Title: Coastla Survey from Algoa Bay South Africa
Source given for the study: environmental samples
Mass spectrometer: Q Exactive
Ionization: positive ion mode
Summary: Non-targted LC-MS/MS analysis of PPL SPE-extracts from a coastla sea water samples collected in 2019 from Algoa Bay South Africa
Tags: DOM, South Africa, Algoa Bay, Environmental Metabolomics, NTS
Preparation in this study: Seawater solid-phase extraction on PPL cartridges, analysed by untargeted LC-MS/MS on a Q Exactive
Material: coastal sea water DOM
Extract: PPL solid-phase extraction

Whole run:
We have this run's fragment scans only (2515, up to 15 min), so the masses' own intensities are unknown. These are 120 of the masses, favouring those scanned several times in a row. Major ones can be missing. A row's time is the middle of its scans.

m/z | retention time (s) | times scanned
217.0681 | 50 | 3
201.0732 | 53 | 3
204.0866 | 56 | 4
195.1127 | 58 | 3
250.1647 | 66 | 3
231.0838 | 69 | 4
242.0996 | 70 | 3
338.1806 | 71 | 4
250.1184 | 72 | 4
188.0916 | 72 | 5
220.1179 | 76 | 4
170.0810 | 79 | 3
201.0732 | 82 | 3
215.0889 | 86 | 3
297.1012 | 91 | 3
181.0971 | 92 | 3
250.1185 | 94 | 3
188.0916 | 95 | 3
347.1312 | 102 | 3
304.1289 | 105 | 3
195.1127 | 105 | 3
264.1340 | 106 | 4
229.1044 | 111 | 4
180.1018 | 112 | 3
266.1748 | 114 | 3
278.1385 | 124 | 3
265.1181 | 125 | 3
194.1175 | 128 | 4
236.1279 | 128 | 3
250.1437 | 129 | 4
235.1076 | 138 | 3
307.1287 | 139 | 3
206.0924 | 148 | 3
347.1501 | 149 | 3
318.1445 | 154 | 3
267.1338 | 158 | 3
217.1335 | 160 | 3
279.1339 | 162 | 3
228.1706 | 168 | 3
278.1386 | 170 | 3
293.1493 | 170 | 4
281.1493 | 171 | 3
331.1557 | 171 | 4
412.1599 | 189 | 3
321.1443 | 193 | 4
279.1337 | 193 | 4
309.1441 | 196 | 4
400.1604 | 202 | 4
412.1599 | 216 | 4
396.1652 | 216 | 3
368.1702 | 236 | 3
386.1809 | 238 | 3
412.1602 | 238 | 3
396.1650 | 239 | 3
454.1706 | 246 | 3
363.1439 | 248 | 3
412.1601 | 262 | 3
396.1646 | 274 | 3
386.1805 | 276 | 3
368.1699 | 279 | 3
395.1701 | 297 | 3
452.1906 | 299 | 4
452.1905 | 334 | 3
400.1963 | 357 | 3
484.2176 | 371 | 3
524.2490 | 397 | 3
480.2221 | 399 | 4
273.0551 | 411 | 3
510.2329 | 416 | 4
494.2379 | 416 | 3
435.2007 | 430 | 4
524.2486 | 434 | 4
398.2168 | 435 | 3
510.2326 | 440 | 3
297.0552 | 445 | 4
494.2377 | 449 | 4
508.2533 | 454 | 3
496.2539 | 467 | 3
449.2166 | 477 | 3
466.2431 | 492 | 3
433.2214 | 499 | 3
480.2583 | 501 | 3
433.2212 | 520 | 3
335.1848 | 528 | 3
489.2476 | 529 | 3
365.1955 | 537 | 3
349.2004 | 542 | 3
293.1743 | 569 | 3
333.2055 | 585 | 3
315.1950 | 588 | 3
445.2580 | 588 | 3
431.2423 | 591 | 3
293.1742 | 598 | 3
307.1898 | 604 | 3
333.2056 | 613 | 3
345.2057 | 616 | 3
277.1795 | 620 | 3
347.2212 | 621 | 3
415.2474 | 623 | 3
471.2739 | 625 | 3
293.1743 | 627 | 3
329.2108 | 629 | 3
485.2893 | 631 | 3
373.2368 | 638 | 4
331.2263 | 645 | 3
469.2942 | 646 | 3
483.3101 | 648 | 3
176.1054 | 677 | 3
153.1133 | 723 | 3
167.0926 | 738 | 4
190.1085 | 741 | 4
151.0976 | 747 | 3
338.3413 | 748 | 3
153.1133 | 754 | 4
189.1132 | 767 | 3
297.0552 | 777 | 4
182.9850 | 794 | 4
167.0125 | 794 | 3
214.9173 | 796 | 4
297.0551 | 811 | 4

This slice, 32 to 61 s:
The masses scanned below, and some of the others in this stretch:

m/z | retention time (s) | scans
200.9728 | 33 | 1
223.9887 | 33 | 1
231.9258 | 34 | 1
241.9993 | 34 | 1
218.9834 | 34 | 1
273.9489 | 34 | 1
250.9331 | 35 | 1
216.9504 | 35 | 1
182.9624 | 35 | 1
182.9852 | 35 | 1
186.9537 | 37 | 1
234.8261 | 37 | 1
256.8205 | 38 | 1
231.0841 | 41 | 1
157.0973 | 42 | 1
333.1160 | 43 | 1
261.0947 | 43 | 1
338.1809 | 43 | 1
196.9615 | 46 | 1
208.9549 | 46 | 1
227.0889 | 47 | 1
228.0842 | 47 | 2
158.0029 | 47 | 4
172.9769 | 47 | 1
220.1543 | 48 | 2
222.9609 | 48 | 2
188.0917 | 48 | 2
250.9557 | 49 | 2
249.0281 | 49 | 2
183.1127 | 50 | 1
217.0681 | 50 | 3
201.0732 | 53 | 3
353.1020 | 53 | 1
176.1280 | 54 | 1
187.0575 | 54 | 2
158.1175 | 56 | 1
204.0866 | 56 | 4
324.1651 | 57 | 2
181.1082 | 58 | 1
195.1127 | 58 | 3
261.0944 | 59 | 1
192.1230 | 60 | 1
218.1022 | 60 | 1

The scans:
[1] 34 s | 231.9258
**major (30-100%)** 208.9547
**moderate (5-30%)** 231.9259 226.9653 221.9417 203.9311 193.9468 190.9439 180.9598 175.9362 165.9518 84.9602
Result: Likely inorganic or metal-containing ion. Estimated probability 0.65.

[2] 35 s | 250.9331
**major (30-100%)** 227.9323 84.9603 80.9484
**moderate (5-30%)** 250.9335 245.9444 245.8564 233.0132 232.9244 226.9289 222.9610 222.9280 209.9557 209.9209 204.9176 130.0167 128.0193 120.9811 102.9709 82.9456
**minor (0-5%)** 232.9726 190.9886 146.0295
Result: Likely inorganic or metal-containing ion. Estimated probability 0.65.

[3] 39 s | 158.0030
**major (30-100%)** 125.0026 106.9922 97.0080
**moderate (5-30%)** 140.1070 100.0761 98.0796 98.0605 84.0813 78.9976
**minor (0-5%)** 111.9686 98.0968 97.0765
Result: No confident formula. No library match.

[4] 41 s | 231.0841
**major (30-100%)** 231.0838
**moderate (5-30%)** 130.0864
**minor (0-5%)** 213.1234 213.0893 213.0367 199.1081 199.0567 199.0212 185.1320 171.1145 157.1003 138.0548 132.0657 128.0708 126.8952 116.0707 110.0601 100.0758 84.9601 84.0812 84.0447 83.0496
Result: Small ions: 128.0708 C6H10NO2+, 110.0601 C6H8NO+, 100.0758 C5H10NO+, 84.0812 C5H10N+, 84.0447 C4H6NO+. No confident formula. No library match.

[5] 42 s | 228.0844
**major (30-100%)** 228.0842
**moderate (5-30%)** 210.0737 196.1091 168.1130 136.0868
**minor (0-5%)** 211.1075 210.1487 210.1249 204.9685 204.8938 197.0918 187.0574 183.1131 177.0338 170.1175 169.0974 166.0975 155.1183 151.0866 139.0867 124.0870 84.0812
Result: Tentative composition C8H15NNaO5+. This spectrum alone may not be enough to confirm it.

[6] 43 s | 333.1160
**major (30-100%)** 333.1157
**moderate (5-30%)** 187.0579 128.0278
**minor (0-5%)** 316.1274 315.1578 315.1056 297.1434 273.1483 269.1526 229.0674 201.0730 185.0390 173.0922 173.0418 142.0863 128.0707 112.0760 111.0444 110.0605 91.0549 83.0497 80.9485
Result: Mass differences fit H2O to 315.1056, C6H10O4 to 187.0579. Small ions: 142.0863 C7H12NO2+, 128.0707 C6H10NO2+, 112.0760 C6H10NO+, 111.0444 C6H7O2+, 110.0605 C6H8NO+, 91.0549 C7H7+, 83.0497 C5H7O+. No confident formula. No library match.

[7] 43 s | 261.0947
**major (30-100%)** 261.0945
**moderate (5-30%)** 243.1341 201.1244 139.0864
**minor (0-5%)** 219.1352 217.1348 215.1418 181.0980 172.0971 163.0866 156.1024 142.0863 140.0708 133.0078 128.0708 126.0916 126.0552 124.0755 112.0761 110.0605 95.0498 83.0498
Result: Small ions: 156.1024 C8H14NO2+, 142.0863 C7H12NO2+, 140.0708 C7H10NO2+, 128.0708 C6H10NO2+, 126.0916 C7H12NO+, 126.0552 C6H8NO2+, 112.0761 C6H10NO+, 110.0605 C6H8NO+, 95.0498 C6H7O+, 83.0498 C5H7O+. No confident formula. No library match.

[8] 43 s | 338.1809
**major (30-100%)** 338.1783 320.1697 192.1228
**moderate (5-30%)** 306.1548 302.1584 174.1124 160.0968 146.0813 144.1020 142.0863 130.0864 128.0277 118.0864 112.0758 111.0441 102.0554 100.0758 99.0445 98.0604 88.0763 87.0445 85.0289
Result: Mass differences fit CH4O to 306.1548, C6H10O4 to 192.1228. Small ions: 160.0968 C7H14NO3+, 146.0813 C6H12NO3+, 144.1020 C7H14NO2+, 142.0863 C7H12NO2+, 130.0864 C6H12NO2+, 118.0864 C5H12NO2+, 112.0758 C6H10NO+, 111.0441 C6H7O2+, 102.0554 C4H8NO2+, 100.0758 C5H10NO+, 99.0445 C5H7O2+, 98.0604 C5H8NO+, 88.0763 C4H10NO+, 87.0445 C4H7O2+, 85.0289 C4H5O2+. No confident formula. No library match.

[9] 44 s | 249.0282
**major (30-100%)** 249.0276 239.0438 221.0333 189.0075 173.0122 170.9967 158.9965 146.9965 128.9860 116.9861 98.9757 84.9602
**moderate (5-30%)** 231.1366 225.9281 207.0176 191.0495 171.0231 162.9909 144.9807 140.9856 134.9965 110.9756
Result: Reads as calcium adduct ion (CaC7H13O7+). Estimated probability 0.73.

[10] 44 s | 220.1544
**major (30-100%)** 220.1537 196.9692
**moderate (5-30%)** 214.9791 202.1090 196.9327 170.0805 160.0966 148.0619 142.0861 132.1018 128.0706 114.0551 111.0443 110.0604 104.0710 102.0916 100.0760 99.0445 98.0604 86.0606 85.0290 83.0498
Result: Tentative composition C10H22NO4+. Estimated probability 0.69.
Fragment ions:
- 83.0498 C5H7O+
- 85.0290 C4H5O2+
- 86.0606 C4H8NO+
- 98.0604 C5H8NO+
- 99.0445 C5H7O2+
- 100.0760 C5H10NO+
- 102.0916 C5H12NO+
- 104.0710 C4H10NO2+
- 110.0604 C6H8NO+
- 111.0443 C6H7O2+
- 114.0551 C5H8NO2+
- 132.1018 C6H14NO2+
- 142.0861 C7H12NO2+
- 160.0966 C7H14NO3+
- 220.1537 C10H22NO4+ precursor

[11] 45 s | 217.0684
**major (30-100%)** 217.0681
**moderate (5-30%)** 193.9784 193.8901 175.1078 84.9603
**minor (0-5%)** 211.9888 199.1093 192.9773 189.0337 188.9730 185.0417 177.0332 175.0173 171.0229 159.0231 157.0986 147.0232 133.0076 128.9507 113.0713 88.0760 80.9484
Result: Likely inorganic or metal-containing ion. This scan alone may not settle the call. Estimated probability 0.78.

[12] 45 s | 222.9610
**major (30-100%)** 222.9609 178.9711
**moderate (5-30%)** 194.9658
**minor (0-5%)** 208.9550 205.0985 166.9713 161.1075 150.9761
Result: Likely inorganic or metal-containing ion. This scan alone may not settle the call. Estimated probability 0.78.

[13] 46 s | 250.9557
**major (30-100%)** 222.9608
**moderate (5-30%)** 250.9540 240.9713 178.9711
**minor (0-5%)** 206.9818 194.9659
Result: Likely inorganic or metal-containing ion. Estimated probability 0.80.

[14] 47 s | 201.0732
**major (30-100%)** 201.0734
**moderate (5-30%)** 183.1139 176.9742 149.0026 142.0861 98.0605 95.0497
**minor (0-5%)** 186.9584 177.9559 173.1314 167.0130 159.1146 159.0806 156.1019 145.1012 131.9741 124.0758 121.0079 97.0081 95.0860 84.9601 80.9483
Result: Small ions: 124.0758 C7H10NO+, 98.0605 C5H8NO+. No confident formula. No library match.

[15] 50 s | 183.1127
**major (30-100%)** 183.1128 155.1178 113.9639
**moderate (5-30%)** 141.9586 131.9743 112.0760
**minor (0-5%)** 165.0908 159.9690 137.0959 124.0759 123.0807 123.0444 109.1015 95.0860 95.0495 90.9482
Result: Tentative composition C9H15N2O2+. This ion alone may not settle the call.

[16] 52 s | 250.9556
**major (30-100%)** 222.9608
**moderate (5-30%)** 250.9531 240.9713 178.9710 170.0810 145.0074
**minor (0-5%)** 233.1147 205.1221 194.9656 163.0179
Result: Likely inorganic or metal-containing ion. Estimated probability 0.80.

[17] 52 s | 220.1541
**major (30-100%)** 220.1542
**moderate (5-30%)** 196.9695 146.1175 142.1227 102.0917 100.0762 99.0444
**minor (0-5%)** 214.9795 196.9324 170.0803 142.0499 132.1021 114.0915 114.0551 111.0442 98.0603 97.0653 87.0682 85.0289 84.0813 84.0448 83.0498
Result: Tentative composition C10H22NO4+. Estimated probability 0.85.
Fragment ions:
- 83.0498 C5H7O+
- 84.0448 C4H6NO+
- 84.0813 C5H10N+
- 85.0289 C4H5O2+
- 97.0653 C6H9O+
- 98.0603 C5H8NO+
- 99.0444 C5H7O2+
- 100.0762 C5H10NO+
- 102.0917 C5H12NO+
- 111.0442 C6H7O2+
- 114.0551 C5H8NO2+
- 114.0915 C6H12NO+
- 132.1021 C6H14NO2+
- 142.1227 C8H16NO+
- 146.1175 C7H16NO2+
- 220.1542 C10H22NO4+ precursor

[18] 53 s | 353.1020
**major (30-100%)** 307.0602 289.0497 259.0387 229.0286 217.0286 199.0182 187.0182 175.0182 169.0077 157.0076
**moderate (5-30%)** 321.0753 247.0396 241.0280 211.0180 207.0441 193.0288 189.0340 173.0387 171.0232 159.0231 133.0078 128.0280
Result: Mass differences fit C2H6O to 307.0602, C6H10O4 to 207.0441, C6H12O6 to 173.0387. No confident formula. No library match.

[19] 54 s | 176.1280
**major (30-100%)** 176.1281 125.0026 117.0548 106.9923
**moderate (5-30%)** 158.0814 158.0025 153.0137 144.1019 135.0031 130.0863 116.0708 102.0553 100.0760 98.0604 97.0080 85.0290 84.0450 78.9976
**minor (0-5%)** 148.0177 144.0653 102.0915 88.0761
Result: The ion is C8H18NO3+. Estimated probability 0.94.
Structure candidates for C8H18NO3 [M]+, most likely first:
- [(2R)-2-hydroxy-4-methoxy-4-oxobutyl]-trimethylazanium, COC(=O)CC(O)C[N+](C)(C)C: 0.30
- something else: 0.70
Fragment ions:
- 84.0450 C4H6NO+
- 85.0290 C4H5O2+
- 88.0761 C4H10NO+
- 98.0604 C5H8NO+
- 100.0760 C5H10NO+
- 102.0553 C4H8NO2+
- 102.0915 C5H12NO+
- 116.0708 C5H10NO2+
- 117.0548 C5H9O3+
- 130.0863 C6H12NO2+
- 144.1019 C7H14NO2+
- 176.1281 C8H18NO3+ precursor

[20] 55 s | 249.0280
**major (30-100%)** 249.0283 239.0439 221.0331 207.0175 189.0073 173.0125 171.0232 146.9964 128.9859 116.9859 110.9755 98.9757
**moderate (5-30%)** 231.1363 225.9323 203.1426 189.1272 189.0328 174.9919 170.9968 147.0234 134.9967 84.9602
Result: Reads as calcium adduct ion (CaC7H13O7+). Estimated probability 0.73.

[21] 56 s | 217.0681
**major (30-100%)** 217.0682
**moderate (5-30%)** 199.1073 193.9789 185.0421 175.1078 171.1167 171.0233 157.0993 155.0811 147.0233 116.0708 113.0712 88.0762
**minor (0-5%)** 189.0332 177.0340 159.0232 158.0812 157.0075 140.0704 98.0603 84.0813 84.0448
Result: Mass differences fit CH4O to 185.0421. Small ions: 113.0712 C5H9N2O+, 98.0603 C5H8NO+, 84.0448 C4H6NO+. No confident formula. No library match.

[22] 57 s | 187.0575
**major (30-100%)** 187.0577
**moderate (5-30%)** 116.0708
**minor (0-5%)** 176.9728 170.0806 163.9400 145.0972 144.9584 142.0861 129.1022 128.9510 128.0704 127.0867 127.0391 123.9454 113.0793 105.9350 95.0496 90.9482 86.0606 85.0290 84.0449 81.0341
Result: Small ions: 84.0449 C4H6NO+. No confident formula. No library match.

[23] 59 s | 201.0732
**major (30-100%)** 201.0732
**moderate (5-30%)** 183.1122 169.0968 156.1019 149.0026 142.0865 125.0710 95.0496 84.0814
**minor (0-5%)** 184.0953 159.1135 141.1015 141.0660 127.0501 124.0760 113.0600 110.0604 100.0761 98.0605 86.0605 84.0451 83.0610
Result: Small ions: 141.0660 C6H9N2O2+, 127.0501 C5H7N2O2+, 125.0710 C6H9N2O+, 124.0760 C7H10NO+, 110.0604 C6H8NO+, 98.0605 C5H8NO+. No confident formula. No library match.

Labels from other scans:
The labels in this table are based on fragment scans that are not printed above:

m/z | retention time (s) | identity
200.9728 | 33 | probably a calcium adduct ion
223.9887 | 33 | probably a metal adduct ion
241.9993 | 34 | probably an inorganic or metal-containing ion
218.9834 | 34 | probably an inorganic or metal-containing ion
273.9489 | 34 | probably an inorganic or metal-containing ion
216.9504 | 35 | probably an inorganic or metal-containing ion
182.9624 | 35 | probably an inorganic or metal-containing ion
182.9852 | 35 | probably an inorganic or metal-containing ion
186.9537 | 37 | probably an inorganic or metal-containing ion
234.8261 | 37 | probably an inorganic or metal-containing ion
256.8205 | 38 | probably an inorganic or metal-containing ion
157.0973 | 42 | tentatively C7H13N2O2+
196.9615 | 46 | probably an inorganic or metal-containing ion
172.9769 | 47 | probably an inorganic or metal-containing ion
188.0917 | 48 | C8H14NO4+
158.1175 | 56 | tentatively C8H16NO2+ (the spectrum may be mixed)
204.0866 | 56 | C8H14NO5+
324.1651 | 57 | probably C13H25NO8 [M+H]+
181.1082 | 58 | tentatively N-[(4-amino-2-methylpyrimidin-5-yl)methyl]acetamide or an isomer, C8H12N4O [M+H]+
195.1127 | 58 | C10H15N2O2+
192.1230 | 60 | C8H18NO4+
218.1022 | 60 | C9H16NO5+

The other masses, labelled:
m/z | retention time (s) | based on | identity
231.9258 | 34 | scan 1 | probably an inorganic or metal-containing ion
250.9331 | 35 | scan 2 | probably an inorganic or metal-containing ion
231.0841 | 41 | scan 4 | unknown
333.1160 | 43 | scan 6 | unknown
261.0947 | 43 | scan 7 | unknown
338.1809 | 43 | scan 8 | unknown
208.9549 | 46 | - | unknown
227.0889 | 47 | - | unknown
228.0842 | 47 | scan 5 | tentatively C8H15NNaO5+
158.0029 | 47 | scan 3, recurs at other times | unknown (perhaps background, or a peak's tail)
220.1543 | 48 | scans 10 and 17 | tentatively C10H22NO4+
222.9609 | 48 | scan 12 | probably an inorganic or metal-containing ion
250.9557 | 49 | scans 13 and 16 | probably an inorganic or metal-containing ion
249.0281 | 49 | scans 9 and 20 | probably a calcium adduct ion
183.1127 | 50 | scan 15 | tentatively C9H15N2O2+
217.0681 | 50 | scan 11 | probably an inorganic or metal-containing ion
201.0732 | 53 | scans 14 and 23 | unknown
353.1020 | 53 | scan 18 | unknown
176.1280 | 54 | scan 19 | C8H18NO3+
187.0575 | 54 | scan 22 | unknown
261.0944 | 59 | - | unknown